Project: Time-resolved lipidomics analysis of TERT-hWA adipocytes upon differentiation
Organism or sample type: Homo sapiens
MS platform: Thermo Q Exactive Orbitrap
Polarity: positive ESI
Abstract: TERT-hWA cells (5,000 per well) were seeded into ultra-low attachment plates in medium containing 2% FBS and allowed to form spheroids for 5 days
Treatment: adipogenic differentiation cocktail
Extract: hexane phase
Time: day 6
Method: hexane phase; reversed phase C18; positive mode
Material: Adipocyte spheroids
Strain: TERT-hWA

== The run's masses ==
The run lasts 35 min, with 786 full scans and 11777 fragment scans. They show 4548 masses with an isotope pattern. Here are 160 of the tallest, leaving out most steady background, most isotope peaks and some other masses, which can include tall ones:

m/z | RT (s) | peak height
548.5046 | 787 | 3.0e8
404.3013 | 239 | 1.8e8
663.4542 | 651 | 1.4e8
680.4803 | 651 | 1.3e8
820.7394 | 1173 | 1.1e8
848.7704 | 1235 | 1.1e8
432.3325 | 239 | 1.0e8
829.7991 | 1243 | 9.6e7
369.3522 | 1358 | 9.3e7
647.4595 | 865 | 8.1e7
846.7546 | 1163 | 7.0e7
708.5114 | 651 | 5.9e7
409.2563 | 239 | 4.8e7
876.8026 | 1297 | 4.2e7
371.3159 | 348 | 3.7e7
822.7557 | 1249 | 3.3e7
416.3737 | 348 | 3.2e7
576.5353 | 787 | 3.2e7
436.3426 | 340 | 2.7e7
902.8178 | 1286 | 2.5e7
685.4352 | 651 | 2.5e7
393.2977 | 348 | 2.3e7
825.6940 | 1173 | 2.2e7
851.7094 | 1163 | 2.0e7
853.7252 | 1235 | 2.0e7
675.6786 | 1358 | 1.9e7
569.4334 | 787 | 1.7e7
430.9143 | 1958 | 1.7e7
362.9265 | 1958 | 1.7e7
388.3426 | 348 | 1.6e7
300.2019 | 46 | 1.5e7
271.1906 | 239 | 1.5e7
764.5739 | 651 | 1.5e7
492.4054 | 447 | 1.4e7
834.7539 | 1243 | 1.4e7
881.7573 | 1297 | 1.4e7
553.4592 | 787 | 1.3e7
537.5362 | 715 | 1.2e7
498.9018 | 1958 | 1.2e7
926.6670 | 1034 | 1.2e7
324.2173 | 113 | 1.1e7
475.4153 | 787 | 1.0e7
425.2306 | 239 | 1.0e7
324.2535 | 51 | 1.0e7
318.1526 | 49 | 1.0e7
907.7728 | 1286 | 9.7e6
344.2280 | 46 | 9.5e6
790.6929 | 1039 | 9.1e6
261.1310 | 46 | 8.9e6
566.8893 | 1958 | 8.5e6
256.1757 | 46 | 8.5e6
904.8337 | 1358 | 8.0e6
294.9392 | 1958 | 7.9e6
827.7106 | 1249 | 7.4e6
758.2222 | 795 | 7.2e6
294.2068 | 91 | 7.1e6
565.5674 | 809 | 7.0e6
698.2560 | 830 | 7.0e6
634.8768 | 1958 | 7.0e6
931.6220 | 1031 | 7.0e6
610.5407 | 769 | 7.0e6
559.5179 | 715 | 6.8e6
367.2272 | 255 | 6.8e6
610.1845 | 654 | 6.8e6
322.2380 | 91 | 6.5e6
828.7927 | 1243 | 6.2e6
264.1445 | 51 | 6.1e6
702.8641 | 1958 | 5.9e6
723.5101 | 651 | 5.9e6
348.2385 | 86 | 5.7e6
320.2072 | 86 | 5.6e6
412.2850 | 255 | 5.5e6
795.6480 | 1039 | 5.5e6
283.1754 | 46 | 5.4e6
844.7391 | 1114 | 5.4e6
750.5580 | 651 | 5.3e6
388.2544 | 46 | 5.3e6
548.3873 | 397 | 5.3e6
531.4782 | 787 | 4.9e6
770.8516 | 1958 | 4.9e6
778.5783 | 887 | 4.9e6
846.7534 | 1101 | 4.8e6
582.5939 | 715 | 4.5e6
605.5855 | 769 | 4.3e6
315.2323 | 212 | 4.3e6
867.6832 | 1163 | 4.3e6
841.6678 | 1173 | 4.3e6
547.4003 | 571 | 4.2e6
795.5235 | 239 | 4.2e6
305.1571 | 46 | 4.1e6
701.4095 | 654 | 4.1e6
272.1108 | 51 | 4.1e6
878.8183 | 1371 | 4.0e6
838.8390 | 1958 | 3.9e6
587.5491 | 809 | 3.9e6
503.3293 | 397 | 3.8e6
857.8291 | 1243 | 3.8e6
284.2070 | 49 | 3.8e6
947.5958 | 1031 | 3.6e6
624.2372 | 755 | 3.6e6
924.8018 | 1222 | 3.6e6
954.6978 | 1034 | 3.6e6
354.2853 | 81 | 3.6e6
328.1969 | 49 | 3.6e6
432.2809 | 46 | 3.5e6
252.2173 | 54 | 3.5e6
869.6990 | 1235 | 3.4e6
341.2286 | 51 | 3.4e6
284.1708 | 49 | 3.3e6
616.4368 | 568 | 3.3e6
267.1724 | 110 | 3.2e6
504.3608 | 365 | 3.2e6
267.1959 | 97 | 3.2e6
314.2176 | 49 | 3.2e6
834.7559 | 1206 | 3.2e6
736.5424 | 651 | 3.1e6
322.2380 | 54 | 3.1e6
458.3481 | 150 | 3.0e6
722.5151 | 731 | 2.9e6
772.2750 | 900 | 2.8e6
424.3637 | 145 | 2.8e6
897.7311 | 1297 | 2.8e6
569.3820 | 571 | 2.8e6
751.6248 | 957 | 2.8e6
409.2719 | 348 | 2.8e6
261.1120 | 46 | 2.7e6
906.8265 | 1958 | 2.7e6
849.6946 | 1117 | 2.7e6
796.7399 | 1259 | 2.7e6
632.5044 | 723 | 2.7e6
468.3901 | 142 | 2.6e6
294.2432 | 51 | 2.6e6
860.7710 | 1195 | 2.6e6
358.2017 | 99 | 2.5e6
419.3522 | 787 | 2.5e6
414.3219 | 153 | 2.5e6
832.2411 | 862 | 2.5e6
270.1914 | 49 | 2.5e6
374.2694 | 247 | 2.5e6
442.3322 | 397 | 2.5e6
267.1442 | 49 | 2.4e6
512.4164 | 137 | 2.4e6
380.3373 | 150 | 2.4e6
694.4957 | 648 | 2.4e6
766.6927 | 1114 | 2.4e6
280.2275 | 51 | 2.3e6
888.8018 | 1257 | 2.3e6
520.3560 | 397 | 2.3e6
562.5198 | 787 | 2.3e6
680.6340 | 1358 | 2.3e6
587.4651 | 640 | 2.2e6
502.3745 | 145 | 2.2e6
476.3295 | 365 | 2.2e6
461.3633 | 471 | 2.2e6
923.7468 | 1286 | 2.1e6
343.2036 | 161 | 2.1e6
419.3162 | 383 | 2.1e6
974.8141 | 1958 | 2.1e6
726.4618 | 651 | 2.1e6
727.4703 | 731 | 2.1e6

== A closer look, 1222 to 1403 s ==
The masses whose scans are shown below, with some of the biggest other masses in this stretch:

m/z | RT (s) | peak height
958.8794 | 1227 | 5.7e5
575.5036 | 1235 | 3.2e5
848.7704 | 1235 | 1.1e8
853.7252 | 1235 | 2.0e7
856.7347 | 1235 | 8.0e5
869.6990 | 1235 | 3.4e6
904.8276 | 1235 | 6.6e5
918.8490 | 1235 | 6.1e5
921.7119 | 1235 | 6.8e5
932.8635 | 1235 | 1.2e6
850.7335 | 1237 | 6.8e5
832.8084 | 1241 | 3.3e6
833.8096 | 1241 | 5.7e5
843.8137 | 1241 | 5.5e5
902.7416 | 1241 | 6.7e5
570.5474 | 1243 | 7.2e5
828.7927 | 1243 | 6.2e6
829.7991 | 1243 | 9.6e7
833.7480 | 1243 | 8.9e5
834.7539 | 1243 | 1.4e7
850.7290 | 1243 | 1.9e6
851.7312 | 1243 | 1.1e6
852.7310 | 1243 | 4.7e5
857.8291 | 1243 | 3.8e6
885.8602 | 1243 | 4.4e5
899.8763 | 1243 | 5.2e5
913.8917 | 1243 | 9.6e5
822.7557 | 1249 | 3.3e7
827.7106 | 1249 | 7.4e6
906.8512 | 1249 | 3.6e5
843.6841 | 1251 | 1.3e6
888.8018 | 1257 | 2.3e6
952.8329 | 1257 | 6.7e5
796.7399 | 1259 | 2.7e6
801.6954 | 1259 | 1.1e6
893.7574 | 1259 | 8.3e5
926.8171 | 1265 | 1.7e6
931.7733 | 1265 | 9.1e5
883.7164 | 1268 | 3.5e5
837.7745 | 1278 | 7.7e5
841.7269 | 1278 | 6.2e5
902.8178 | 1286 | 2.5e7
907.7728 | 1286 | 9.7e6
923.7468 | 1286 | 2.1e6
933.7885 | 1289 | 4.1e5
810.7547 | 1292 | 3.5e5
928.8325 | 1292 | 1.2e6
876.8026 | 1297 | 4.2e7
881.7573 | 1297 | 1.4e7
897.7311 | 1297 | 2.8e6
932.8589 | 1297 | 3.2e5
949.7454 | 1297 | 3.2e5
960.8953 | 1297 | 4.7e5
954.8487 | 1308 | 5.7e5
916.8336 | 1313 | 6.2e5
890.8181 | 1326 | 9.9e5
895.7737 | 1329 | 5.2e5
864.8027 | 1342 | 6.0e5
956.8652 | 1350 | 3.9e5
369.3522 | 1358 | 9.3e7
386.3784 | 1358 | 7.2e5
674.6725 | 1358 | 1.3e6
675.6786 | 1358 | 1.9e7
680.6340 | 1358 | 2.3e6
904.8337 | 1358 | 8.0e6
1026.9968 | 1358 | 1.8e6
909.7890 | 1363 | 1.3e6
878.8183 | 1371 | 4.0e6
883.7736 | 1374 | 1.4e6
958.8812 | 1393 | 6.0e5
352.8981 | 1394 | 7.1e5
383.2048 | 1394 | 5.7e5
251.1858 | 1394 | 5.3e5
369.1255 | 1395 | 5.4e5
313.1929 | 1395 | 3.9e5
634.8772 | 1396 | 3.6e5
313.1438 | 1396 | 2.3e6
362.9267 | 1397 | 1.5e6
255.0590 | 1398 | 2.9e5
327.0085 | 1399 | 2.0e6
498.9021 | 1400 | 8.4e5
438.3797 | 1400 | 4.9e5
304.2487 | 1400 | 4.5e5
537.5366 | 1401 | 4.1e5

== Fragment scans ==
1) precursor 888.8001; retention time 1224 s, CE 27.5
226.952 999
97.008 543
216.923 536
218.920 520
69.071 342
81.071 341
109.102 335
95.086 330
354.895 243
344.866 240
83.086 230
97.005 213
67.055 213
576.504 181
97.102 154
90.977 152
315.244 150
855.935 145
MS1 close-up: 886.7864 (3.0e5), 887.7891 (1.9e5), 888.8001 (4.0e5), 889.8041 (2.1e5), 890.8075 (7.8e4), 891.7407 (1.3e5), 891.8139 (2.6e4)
The ion is C56H106NO6+. This scan alone may not settle the call. Some main peaks are unassigned, so the spectrum may be mixed.

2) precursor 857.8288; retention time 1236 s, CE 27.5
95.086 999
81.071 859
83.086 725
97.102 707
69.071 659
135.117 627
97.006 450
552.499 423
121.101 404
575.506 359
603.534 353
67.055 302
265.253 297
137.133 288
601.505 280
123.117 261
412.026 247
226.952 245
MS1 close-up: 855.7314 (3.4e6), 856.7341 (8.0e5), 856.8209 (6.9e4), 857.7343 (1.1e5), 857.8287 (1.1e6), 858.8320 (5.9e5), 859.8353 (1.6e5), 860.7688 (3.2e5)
Fragments with one fitting formula: 137.133 C10H17+, 135.117 C10H15+, 123.117 C9H15+, 121.101 C9H13+, 97.102 C7H13+, 95.086 C7H11+, 83.086 C6H11+, 81.071 C6H9+, 69.071 C5H9+.

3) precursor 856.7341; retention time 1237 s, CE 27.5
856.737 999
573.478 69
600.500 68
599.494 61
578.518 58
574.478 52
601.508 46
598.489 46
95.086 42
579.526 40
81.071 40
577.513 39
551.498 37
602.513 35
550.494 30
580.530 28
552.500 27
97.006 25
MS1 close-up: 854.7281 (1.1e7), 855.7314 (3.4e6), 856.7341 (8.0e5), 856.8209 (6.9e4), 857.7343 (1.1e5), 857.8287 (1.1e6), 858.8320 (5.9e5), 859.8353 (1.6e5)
Ion formula probably C52H99NNaO6+. This ion alone may not settle the call. Confidence 0.83.
Peak formulas, by exact mass:
- m/z 81.071 C6H9+
- m/z 95.086 C7H11+
- m/z 578.518 C36H68NO4+
- m/z 600.500 C36H67NNaO4+
- m/z 602.513 C36H69NNaO4+
- m/z 856.737 precursor

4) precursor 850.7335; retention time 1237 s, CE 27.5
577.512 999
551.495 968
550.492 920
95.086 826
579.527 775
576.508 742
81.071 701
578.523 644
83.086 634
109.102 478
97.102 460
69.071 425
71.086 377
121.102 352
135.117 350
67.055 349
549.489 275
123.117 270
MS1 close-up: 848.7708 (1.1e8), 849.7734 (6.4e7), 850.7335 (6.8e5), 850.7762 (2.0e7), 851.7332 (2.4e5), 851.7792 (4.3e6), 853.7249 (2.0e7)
Fragments with one fitting formula: 135.117 C10H15+, 123.117 C9H15+, 121.102 C9H13+, 109.102 C8H13+, 97.102 C7H13+, 95.086 C7H11+, 83.086 C6H11+, 81.071 C6H9+, 71.086 C5H11+. The spectrum may be mixed.

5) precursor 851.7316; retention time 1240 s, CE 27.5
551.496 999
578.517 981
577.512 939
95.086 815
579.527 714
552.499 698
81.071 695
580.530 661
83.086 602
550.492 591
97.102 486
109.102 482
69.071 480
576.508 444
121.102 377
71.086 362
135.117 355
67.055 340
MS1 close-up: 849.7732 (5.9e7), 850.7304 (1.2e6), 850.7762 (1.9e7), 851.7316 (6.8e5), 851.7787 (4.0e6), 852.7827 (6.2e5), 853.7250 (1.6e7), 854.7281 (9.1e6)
Fragments with one fitting formula: 135.117 C10H15+, 121.102 C9H13+, 109.102 C8H13+, 97.102 C7H13+, 95.086 C7H11+, 83.086 C6H11+, 81.071 C6H9+. The spectrum may be mixed.

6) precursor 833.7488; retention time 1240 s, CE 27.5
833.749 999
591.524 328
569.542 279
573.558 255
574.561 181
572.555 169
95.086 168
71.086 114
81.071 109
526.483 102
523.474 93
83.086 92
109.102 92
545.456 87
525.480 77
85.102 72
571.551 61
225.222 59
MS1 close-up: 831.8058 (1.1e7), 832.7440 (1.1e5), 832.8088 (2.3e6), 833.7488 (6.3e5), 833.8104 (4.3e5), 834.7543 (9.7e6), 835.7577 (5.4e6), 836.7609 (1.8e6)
Fragments with one fitting formula: 109.102 C8H13+, 95.086 C7H11+, 85.102 C6H13+, 83.086 C6H11+, 81.071 C6H9+, 71.086 C5H11+.

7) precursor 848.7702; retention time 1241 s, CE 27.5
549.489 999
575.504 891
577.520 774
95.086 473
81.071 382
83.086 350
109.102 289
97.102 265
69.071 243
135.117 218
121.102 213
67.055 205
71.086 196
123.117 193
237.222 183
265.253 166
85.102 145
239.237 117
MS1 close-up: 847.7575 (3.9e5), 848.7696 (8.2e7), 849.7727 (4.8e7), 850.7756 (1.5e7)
[M+NH4]+ of TG 50:2, C53H98O6 (rule-based lipid annotation). Sum composition; the individual chains are not resolved.
Peak formulas, by exact mass:
- m/z 67.055 C5H7+
- m/z 69.071 C5H9+
- m/z 71.086 C5H11+
- m/z 81.071 C6H9+
- m/z 83.086 C6H11+
- m/z 85.102 C6H13+
- m/z 95.086 C7H11+
- m/z 97.102 C7H13+
- m/z 109.102 C8H13+
- m/z 121.102 C9H13+
- m/z 123.117 C9H15+
- m/z 135.117 C10H15+
- m/z 237.222 C16H29O+
- m/z 239.237 C16H31O+
- m/z 265.253 C18H33O+
- m/z 549.489 C35H65O4+
- m/z 575.504 C37H67O4+
- m/z 577.520 C37H69O4+

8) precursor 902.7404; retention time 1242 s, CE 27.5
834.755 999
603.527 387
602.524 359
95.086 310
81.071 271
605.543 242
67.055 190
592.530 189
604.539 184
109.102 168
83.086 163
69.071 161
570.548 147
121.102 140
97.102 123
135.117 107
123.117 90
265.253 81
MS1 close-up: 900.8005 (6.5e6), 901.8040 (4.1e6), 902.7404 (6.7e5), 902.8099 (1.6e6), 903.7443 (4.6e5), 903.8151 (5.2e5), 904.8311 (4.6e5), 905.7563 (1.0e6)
Ion formula probably C53H101NNaO8+. This ion alone may not settle the call. Confidence 0.80. The spectrum may be mixed.
Peak formulas, by exact mass:
- m/z 67.055 C5H7+
- m/z 69.071 C5H9+
- m/z 81.071 C6H9+
- m/z 83.086 C6H11+
- m/z 95.086 C7H11+
- m/z 97.102 C7H13+
- m/z 109.102 C8H13+
- m/z 121.102 C9H13+
- m/z 123.117 C9H15+
- m/z 135.117 C10H15+
- m/z 265.253 C18H33O+
- m/z 570.548 C35H72NO4+
- m/z 592.530 C35H71NNaO4+

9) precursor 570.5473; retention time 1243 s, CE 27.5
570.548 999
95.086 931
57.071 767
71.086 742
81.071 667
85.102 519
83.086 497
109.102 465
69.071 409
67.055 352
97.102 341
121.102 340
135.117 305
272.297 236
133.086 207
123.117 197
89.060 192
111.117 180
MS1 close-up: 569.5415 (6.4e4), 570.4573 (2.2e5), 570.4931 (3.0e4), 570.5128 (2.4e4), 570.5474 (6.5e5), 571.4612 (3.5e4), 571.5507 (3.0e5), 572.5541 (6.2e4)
Ion formula probably C35H72NO4+. This spectrum alone may not be enough to confirm it. Confidence 0.78.
Peak formulas, by exact mass:
- m/z 57.071 C4H9+
- m/z 67.055 C5H7+
- m/z 69.071 C5H9+
- m/z 71.086 C5H11+
- m/z 81.071 C6H9+
- m/z 83.086 C6H11+
- m/z 85.102 C6H13+
- m/z 95.086 C7H11+
- m/z 97.102 C7H13+
- m/z 109.102 C8H13+
- m/z 111.117 C8H15+
- m/z 121.102 C9H13+
- m/z 123.117 C9H15+
- m/z 135.117 C10H15+
- m/z 570.548 precursor

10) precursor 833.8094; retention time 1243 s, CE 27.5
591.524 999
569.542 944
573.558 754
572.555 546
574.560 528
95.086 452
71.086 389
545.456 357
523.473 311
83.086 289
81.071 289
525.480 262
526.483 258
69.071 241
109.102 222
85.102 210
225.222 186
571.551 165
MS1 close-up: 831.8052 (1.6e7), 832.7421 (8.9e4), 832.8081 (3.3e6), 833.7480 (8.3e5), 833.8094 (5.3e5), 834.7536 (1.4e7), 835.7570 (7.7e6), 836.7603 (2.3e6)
Fragments with one fitting formula: 109.102 C8H13+, 95.086 C7H11+, 85.102 C6H13+, 83.086 C6H11+, 81.071 C6H9+. The spectrum may be mixed.

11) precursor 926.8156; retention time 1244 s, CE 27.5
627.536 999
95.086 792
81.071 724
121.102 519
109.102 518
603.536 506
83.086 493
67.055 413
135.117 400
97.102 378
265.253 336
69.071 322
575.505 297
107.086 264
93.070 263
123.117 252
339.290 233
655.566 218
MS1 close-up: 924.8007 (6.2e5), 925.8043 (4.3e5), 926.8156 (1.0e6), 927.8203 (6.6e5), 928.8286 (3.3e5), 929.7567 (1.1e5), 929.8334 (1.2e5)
Lipid: TG 56:5 (C59H104O6, [M+NH4]+). Only the total of carbons and double bonds is known.
Peak formulas, by exact mass:
- m/z 67.055 C5H7+
- m/z 69.071 C5H9+
- m/z 81.071 C6H9+
- m/z 83.086 C6H11+
- m/z 93.070 C7H9+
- m/z 95.086 C7H11+
- m/z 97.102 C7H13+
- m/z 107.086 C8H11+
- m/z 109.102 C8H13+
- m/z 121.102 C9H13+
- m/z 123.117 C9H15+
- m/z 135.117 C10H15+
- m/z 265.253 C18H33O+
- m/z 339.290 C21H39O3+
- m/z 575.505 C37H67O4+
- m/z 603.536 C39H71O4+
- m/z 627.536 C41H71O4+

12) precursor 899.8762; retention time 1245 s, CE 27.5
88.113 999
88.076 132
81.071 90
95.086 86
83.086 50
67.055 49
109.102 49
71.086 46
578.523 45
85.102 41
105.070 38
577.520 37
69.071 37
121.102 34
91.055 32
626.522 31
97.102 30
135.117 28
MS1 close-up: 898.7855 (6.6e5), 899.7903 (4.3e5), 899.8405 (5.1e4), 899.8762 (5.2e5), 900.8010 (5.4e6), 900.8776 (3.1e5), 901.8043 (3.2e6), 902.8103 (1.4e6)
Fragments with one fitting formula: 95.086 C7H11+, 88.113 C5H14N+, 88.076 C4H10NO+, 83.086 C6H11+, 81.071 C6H9+.

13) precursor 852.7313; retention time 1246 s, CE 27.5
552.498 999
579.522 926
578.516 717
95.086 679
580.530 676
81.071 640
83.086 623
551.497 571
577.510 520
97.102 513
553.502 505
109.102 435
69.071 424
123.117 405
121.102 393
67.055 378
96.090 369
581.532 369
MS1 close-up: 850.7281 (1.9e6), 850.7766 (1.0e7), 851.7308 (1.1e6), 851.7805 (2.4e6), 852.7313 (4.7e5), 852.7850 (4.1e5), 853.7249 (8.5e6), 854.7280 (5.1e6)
Fragments with one fitting formula: 123.117 C9H15+, 121.102 C9H13+, 109.102 C8H13+, 97.102 C7H13+, 95.086 C7H11+, 83.086 C6H11+, 81.071 C6H9+.

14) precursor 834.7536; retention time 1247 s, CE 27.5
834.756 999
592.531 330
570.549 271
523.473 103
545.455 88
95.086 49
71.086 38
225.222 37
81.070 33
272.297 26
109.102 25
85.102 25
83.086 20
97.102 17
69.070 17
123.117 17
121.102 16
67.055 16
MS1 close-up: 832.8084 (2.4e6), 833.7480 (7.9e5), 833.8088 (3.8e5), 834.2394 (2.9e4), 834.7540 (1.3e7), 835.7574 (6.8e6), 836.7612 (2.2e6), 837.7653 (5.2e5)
Ion formula probably C52H100NO6+. Confidence 0.58.
Peak formulas, by exact mass:
- m/z 67.055 C5H7+
- m/z 69.070 C5H9+
- m/z 71.086 C5H11+
- m/z 81.070 C6H9+
- m/z 83.086 C6H11+
- m/z 85.102 C6H13+
- m/z 95.086 C7H11+
- m/z 97.102 C7H13+
- m/z 109.102 C8H13+
- m/z 121.102 C9H13+
- m/z 123.117 C9H15+
- m/z 225.222 C15H29O+
- m/z 523.473 C33H63O4+
- m/z 570.549 C35H72NO4+
- m/z 592.531 C37H70NO4+
- m/z 834.756 precursor

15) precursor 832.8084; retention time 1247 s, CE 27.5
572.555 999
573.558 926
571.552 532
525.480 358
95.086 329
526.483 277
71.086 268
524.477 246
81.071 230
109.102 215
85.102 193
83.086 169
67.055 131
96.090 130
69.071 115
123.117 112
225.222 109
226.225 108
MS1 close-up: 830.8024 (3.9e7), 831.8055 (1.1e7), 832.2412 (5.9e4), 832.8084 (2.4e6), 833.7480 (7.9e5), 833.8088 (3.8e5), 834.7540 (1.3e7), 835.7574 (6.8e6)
Fragments with one fitting formula: 123.117 C9H15+, 109.102 C8H13+, 95.086 C7H11+, 85.102 C6H13+, 83.086 C6H11+, 81.071 C6H9+.

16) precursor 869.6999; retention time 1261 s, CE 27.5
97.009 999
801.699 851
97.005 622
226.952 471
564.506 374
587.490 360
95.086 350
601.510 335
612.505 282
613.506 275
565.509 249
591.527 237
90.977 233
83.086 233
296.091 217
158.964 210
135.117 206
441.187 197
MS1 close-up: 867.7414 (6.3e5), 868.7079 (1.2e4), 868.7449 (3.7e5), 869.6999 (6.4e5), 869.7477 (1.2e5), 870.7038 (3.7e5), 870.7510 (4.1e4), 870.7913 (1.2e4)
This mass peaks at the same time as that of scan 7, and together they fit one molecule, C53H98O6, as [M+NH4]+ there and [M+K]+ here. So this ion is probably C53H98KO6+.

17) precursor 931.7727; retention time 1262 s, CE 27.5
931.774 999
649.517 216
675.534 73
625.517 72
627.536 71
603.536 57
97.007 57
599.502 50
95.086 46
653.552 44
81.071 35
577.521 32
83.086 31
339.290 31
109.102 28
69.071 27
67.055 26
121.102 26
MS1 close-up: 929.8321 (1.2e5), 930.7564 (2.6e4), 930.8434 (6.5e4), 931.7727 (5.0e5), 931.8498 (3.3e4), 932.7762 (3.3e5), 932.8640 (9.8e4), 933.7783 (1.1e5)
This mass peaks at the same time as that of scan 11, and together they fit one molecule, C59H104O6, as [M+NH4]+ there and [M+Na]+ here. The ion is then C59H104NaO6+.
Peak formulas, by exact mass:
- m/z 67.055 C5H7+
- m/z 69.071 C5H9+
- m/z 81.071 C6H9+
- m/z 83.086 C6H11+
- m/z 95.086 C7H11+
- m/z 109.102 C8H13+
- m/z 121.102 C9H13+
- m/z 339.290 C21H39O3+
- m/z 577.521 C37H69O4+
- m/z 599.502 C37H68NaO4+
- m/z 625.517 C39H70NaO4+
- m/z 649.517 C41H70NaO4+
- m/z 675.534 C43H72NaO4+
- m/z 931.774 precursor

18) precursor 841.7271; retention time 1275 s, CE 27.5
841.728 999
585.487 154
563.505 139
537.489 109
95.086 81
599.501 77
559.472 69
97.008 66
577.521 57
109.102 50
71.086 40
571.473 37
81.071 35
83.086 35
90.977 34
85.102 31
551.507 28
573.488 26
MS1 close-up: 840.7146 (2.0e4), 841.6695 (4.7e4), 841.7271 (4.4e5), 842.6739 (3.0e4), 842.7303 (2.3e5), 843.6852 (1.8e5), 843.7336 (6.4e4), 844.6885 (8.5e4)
Likely formula C52H98O6 ([M+Na]+, ion C52H98NaO6+). Confidence 0.89. Likely class: Glycerolipids.
Peak formulas, by exact mass:
- m/z 71.086 C5H11+
- m/z 81.071 C6H9+
- m/z 83.086 C6H11+
- m/z 85.102 C6H13+
- m/z 95.086 C7H11+
- m/z 109.102 C8H13+
- m/z 537.489 C34H65O4+
- m/z 551.507 C35H67O4+
- m/z 559.472 C34H64NaO4+
- m/z 563.505 C36H67O4+
- m/z 571.473 C35H64NaO4+
- m/z 577.521 C37H69O4+
- m/z 585.487 C36H66NaO4+
- m/z 599.501 C37H68NaO4+
- m/z 841.728 precursor

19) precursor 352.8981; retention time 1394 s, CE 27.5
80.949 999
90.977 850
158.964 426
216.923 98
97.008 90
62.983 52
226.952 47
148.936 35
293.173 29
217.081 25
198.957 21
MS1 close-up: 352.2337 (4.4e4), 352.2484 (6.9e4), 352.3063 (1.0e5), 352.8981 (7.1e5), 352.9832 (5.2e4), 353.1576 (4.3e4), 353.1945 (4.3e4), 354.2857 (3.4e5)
Reads as inorganic or metal-containing ion. Confidence 0.80.

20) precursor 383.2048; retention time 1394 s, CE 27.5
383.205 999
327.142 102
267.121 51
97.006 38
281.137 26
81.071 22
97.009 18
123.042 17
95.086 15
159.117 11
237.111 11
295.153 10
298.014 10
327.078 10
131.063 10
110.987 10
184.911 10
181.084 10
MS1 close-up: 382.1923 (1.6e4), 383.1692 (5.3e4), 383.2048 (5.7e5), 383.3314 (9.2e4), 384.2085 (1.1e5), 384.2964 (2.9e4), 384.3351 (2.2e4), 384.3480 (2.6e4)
[M+Na]+ of C18H32O7; best candidate, uncertain: Tributyl citrate, CCCCOC(=O)CC(O)(CC(=O)OCCCC)C(=O)OCCCC. Confidence 0.67.
Possible structures for C18H32O7 [M+Na]+ (probability):
- 0.67 Tributyl citrate, CCCCOC(=O)CC(O)(CC(=O)OCCCC)C(=O)OCCCC
- 0.33 not listed
Peak formulas, by exact mass:
- m/z 81.071 C6H9+
- m/z 95.086 C7H11+
- m/z 123.042 C5H8NaO2+
- m/z 159.117 C12H15+
- m/z 181.084 C8H14NaO3+
- m/z 237.111 C11H18NaO4+
- m/z 267.121 C12H20NaO5+
- m/z 281.137 C13H22NaO5+
- m/z 295.153 C14H24NaO5+
- m/z 327.142 C14H24NaO7+
- m/z 383.205 precursor

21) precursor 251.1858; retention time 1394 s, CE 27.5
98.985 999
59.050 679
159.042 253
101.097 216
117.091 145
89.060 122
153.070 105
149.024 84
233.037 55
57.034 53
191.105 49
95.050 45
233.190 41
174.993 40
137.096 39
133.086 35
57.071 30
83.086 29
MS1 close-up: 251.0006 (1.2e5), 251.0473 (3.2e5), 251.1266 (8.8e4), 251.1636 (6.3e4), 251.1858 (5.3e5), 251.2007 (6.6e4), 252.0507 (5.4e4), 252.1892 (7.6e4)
Likely formula C12H26O5 ([M+H]+, ion C12H27O5+). The spectrum may be mixed.

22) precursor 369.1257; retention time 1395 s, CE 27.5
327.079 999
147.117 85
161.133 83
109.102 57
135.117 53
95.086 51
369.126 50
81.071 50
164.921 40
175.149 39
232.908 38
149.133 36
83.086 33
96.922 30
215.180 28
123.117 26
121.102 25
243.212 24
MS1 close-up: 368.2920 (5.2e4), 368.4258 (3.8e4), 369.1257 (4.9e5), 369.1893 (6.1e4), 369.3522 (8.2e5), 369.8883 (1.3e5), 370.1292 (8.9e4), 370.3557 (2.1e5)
[M+H]+ of C21H21O4P; a weak lead is 2-Isopropylphenyl diphenyl phosphate, CC(C)c1ccccc1OP(=O)(Oc1ccccc1)Oc1ccccc1 or something close to it. This scan alone may not settle the call. Confidence 0.69. The spectrum may be mixed.
Possible structures for C21H21O4P [M+H]+ (probability):
- 0.32 2-Isopropylphenyl diphenyl phosphate, CC(C)c1ccccc1OP(=O)(Oc1ccccc1)Oc1ccccc1
- 0.05 diphenyl (4-propan-2-ylphenyl) phosphate, CC(C)c1ccc(OP(=O)(Oc2ccccc2)Oc2ccccc2)cc1
- 0.63 not listed
Peak formulas, by exact mass:
- m/z 81.071 C6H9+
- m/z 95.086 C7H11+
- m/z 109.102 C8H13+
- m/z 135.117 C10H15+
- m/z 147.117 C11H15+
- m/z 161.133 C12H17+
- m/z 327.079 C18H16O4P+
- m/z 369.126 precursor

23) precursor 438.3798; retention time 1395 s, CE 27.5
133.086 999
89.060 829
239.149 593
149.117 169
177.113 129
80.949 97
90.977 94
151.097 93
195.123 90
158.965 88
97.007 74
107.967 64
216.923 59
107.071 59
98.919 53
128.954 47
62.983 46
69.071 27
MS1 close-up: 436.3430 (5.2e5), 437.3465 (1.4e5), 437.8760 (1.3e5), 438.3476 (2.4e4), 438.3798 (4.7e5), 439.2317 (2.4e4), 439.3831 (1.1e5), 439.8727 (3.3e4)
Likely formula C23H48O6 ([M+NH4]+, ion C23H52NO6+). Confidence 0.87. Likely class: Organooxygen compounds.
Possible structures for C23H48O6 [M+NH4]+ (probability):
- 0.13 2-[2-[2-[2-(2-tridecoxyethoxy)ethoxy]ethoxy]ethoxy]ethanol, CCCCCCCCCCCCCOCCOCCOCCOCCOCCO
- 0.08 CCCCCCCCCCCC(C)OCCOCCOCCOCCOCCO (in silico)
- 0.03 CCCCCCCC(CCCCC)OCCOCCOCCOCCOCCO
- 0.76 not listed
Peak formulas, by exact mass:
- m/z 107.071 C4H11O3+
- m/z 149.117 C7H17O3+
- m/z 151.097 C6H15O4+
- m/z 195.123 C8H19O5+
- m/z 239.149 C10H23O6+

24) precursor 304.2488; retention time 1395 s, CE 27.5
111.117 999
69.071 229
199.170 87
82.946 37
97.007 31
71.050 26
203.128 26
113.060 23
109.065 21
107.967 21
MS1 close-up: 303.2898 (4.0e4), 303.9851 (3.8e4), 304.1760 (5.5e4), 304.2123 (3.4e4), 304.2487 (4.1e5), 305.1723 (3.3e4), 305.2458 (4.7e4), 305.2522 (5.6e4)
Likely 2,2,4-Trimethyl-1,3-pentadienol diisobutyrate, CC(C)C(=O)OCC(C)(C)C(OC(=O)C(C)C)C(C)C (C16H30O4, [M+NH4]+). Confidence 0.87. Likely class: Carboxylic acids and derivatives.
Possible structures for C16H30O4 [M+NH4]+ (probability):
- 0.87 2,2,4-Trimethyl-1,3-pentadienol diisobutyrate, CC(C)C(=O)OCC(C)(C)C(OC(=O)C(C)C)C(C)C
- 0.04 (3-butanoyloxy-2,2,4-trimethylpentyl) butanoate, CCCC(=O)OCC(C)(C)C(OC(=O)CCC)C(C)C
- 0.09 not listed
Peak formulas, by exact mass:
- m/z 69.071 C5H9+
- m/z 111.117 C8H15+
- m/z 199.170 C12H23O2+

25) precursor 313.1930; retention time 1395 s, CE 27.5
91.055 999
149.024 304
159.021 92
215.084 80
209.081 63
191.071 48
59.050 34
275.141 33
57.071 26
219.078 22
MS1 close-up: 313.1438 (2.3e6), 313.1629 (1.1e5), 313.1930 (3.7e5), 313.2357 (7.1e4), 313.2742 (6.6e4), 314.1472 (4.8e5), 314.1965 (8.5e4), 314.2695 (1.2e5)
Fragments with one fitting formula: 91.055 C7H7+. Often a marker: 91.055 (benzyl or tropylium); isomers are possible. Ranked ion formulas (unconfirmed): C17H30O3P+, score 0.36. The spectrum may be mixed.

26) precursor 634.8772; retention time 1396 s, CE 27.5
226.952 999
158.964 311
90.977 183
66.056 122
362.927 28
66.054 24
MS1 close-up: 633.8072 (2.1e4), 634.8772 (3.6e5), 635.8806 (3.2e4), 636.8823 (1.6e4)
Reads as salt cluster ion. Confidence 0.80.

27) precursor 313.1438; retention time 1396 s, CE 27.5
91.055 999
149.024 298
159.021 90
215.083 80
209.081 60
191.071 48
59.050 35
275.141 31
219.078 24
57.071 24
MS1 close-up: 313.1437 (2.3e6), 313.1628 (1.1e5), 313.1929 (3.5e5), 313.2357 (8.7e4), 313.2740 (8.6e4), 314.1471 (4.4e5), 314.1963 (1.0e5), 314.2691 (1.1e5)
[M+H]+ of C19H20O4; probably Benzyl butyl phthalate, CCCCOC(=O)c1ccccc1C(=O)OCc1ccccc1 or a near isomer. Confidence 0.83. Likely class: Benzene and substituted derivatives.
Peak formulas, by exact mass:
- m/z 91.055 C7H7+
- m/z 149.024 C8H5O3+
- m/z 191.071 C11H11O3+
- m/z 209.081 C11H13O4+

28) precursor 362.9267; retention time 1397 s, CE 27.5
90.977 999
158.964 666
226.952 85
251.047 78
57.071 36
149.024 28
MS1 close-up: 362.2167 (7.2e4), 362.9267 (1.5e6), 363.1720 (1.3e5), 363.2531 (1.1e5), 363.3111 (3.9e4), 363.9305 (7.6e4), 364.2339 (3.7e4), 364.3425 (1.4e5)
Reads as salt cluster ion. Confidence 0.94.

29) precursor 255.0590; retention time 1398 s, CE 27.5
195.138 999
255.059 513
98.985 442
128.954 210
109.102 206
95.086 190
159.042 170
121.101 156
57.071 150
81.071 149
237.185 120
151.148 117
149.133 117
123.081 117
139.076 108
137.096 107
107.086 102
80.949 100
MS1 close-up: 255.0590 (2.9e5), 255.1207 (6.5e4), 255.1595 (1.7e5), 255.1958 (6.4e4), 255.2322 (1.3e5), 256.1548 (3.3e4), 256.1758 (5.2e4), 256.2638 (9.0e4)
No confident match or formula. The spectrum may be mixed.

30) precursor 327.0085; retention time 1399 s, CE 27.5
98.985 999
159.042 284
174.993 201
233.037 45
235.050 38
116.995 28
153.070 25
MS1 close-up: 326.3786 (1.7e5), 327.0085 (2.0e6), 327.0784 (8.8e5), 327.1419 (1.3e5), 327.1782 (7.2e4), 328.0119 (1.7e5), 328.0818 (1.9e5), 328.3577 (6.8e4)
Ion formula probably C9H19Cl3O4P+.

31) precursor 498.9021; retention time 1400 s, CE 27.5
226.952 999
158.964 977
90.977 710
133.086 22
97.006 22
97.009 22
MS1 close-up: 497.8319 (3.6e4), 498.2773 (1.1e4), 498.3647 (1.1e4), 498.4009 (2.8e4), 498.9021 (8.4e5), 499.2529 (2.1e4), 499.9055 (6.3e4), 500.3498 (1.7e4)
Reads as salt cluster ion. Confidence 0.96.

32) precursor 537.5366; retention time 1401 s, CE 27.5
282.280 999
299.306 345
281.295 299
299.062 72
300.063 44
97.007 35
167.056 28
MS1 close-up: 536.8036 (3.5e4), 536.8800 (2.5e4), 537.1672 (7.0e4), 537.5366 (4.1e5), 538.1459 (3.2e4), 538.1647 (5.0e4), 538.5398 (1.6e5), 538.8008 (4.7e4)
[M+H]+ of C34H68N2O2; probably N-[2-(hexadecanoylamino)ethyl]hexadecanamide, CCCCCCCCCCCCCCCC(=O)NCCNC(=O)CCCCCCCCCCCCCCC or a near isomer. Confidence 0.73.
Peak formulas, by exact mass:
- m/z 281.295 C18H37N2+
- m/z 282.280 C18H36NO+
- m/z 299.306 C18H39N2O+

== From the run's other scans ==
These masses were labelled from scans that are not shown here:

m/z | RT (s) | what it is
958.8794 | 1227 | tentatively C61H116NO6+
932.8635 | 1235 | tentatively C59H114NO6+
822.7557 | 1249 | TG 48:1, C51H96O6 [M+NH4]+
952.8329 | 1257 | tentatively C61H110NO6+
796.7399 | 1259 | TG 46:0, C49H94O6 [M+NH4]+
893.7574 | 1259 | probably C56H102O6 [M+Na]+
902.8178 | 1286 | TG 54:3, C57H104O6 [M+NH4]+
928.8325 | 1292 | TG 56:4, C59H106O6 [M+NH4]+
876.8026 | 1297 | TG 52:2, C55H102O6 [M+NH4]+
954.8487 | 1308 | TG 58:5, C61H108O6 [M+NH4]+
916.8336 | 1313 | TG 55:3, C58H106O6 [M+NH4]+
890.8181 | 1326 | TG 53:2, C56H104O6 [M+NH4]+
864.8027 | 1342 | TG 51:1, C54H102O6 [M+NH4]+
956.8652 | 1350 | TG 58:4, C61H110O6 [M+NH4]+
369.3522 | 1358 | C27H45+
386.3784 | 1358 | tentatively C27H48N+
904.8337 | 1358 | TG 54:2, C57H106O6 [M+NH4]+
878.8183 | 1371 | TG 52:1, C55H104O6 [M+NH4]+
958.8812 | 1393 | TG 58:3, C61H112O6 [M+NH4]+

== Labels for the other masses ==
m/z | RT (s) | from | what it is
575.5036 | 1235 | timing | probably an in-source fragment of the molecule that gives 848.7704 (TG 50:2)
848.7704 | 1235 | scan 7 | TG 50:2, C53H98O6 [M+NH4]+
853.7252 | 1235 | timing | probably [M+Na]+ of the molecule that gives 848.7704 (TG 50:2)
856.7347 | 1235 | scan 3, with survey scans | probably an isotope peak of 853.7252, and not the ion that its scan alone suggests
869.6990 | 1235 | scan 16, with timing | probably [M+K]+ of the molecule that gives 848.7704 (TG 50:2)
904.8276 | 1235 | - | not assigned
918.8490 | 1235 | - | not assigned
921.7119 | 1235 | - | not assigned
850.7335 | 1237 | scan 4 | not assigned
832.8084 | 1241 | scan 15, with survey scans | probably an isotope peak of 829.7991
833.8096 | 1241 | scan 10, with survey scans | probably an isotope peak of 829.7991
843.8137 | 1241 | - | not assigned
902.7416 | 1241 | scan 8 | tentatively C53H101NNaO8+ (the spectrum may be mixed)
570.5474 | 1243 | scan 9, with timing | C35H72NO4+, probably an in-source fragment of the molecule that gives 834.7539 (tentatively C52H100NO6+)
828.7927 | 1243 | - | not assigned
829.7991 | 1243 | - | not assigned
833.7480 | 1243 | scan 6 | not assigned
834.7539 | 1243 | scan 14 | tentatively C52H100NO6+
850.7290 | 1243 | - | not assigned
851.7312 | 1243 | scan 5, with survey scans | probably an isotope peak of 850.7290
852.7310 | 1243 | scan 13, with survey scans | probably an isotope peak of 850.7290
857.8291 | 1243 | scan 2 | not assigned
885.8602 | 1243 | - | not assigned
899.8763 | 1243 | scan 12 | not assigned
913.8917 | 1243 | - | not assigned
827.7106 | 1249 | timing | probably [M+Na]+ of the molecule that gives 822.7557 (TG 48:1)
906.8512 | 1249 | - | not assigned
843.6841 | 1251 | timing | probably [M+K]+ of the molecule that gives 822.7557 (TG 48:1)
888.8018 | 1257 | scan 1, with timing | probably [M+NH4]+ of the molecule that gives 893.7574 (C56H102O6)
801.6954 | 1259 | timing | probably [M+Na]+ of the molecule that gives 796.7399 (TG 46:0)
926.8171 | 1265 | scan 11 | TG 56:5, C59H104O6 [M+NH4]+
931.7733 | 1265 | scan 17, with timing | probably [M+Na]+ of the molecule that gives 926.8171 (TG 56:5)
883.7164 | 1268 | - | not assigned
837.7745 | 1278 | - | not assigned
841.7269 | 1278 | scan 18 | probably C52H98O6 [M+Na]+
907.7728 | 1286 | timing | probably [M+Na]+ of the molecule that gives 902.8178 (TG 54:3)
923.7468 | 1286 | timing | probably [M+K]+ of the molecule that gives 902.8178 (TG 54:3)
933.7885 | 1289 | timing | probably [M+Na]+ of the molecule that gives 928.8325 (TG 56:4)
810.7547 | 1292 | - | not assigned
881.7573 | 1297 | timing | probably [M+Na]+ of the molecule that gives 876.8026 (TG 52:2)
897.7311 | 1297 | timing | probably [M+K]+ of the molecule that gives 876.8026 (TG 52:2)
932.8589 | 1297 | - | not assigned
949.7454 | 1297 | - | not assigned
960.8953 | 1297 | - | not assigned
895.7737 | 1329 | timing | probably [M+Na]+ of the molecule that gives 890.8181 (TG 53:2)
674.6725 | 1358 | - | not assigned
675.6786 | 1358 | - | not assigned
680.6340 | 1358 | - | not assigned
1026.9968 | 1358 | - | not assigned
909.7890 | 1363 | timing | probably [M+Na]+ of the molecule that gives 904.8337 (TG 54:2)
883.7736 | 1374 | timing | probably [M+Na]+ of the molecule that gives 878.8183 (TG 52:1)
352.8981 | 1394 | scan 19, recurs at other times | probably an inorganic or metal-containing ion (perhaps background, or a peak's tail)
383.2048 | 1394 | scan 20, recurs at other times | tentatively Tributyl citrate, C18H32O7 [M+Na]+, usually a lab contaminant (perhaps background, or a peak's tail)
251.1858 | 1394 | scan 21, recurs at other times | probably C12H26O5 [M+H]+ (the spectrum may be mixed) (perhaps background, or a peak's tail)
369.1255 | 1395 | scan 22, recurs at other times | tentatively 2-Isopropylphenyl diphenyl phosphate or an isomer, C21H21O4P [M+H]+ (the spectrum may be mixed), usually a lab contaminant (perhaps background, or a peak's tail)
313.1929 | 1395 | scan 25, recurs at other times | not assigned (perhaps background, or a peak's tail)
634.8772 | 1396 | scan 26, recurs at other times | probably a salt cluster ion (perhaps background, or a peak's tail)
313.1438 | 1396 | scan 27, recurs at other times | likely Benzyl butyl phthalate or an isomer, C19H20O4 [M+H]+, usually a lab contaminant (perhaps background, or a peak's tail)
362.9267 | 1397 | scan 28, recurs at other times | probably a salt cluster ion (perhaps background, or a peak's tail)
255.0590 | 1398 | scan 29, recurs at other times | not assigned (perhaps background, or a peak's tail)
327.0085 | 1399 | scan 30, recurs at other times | tentatively C9H19Cl3O4P+ (perhaps background, or a peak's tail)
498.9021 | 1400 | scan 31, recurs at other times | probably a salt cluster ion (perhaps background, or a peak's tail)
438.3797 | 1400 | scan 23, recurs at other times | probably C23H48O6 [M+NH4]+ (perhaps background, or a peak's tail)
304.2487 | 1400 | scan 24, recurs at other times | likely 2,2,4-Trimethyl-1,3-pentadienol diisobutyrate, C16H30O4 [M+NH4]+, usually a lab contaminant (perhaps background, or a peak's tail)
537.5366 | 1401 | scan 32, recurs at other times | likely N-[2-(hexadecanoylamino)ethyl]hexadecanamide or an isomer, C34H68N2O2 [M+H]+, usually a lab contaminant (perhaps background, or a peak's tail)

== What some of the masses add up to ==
- At 1235 s, 4 masses probably come from one molecule, TG 50:2 (C53H98O6): 848.7704 [M+NH4]+, 853.7252 [M+Na]+, 869.6990 [M+K]+ and 575.5036 fragment.
- At 1249 s, 3 masses probably come from one molecule, TG 48:1 (C51H96O6): 822.7557 [M+NH4]+, 827.7106 [M+Na]+ and 843.6841 [M+K]+.
- At 1259 s, 2 masses probably come from one molecule, TG 46:0 (C49H94O6): 796.7399 [M+NH4]+ and 801.6954 [M+Na]+.
- At 1259 s, 2 masses probably come from one molecule, C56H102O6: 893.7574 [M+Na]+ and 888.8018 [M+NH4]+.
- At 1265 s, 2 masses probably come from one molecule, TG 56:5 (C59H104O6): 926.8171 [M+NH4]+ and 931.7733 [M+Na]+.
- At 1286 s, 3 masses probably come from one molecule, TG 54:3 (C57H104O6): 902.8178 [M+NH4]+, 907.7728 [M+Na]+ and 923.7468 [M+K]+.
- At 1292 s, 2 masses probably come from one molecule, TG 56:4 (C59H106O6): 928.8325 [M+NH4]+ and 933.7885 [M+Na]+.
- At 1297 s, 3 masses probably come from one molecule, TG 52:2 (C55H102O6): 876.8026 [M+NH4]+, 881.7573 [M+Na]+ and 897.7311 [M+K]+.
- At 1326 s, 2 masses probably come from one molecule, TG 53:2 (C56H104O6): 890.8181 [M+NH4]+ and 895.7737 [M+Na]+.
- At 1358 s, 2 masses probably come from one molecule, TG 54:2 (C57H106O6): 904.8337 [M+NH4]+ and 909.7890 [M+Na]+.
- At 1371 s, 2 masses probably come from one molecule, TG 52:1 (C55H104O6): 878.8183 [M+NH4]+ and 883.7736 [M+Na]+.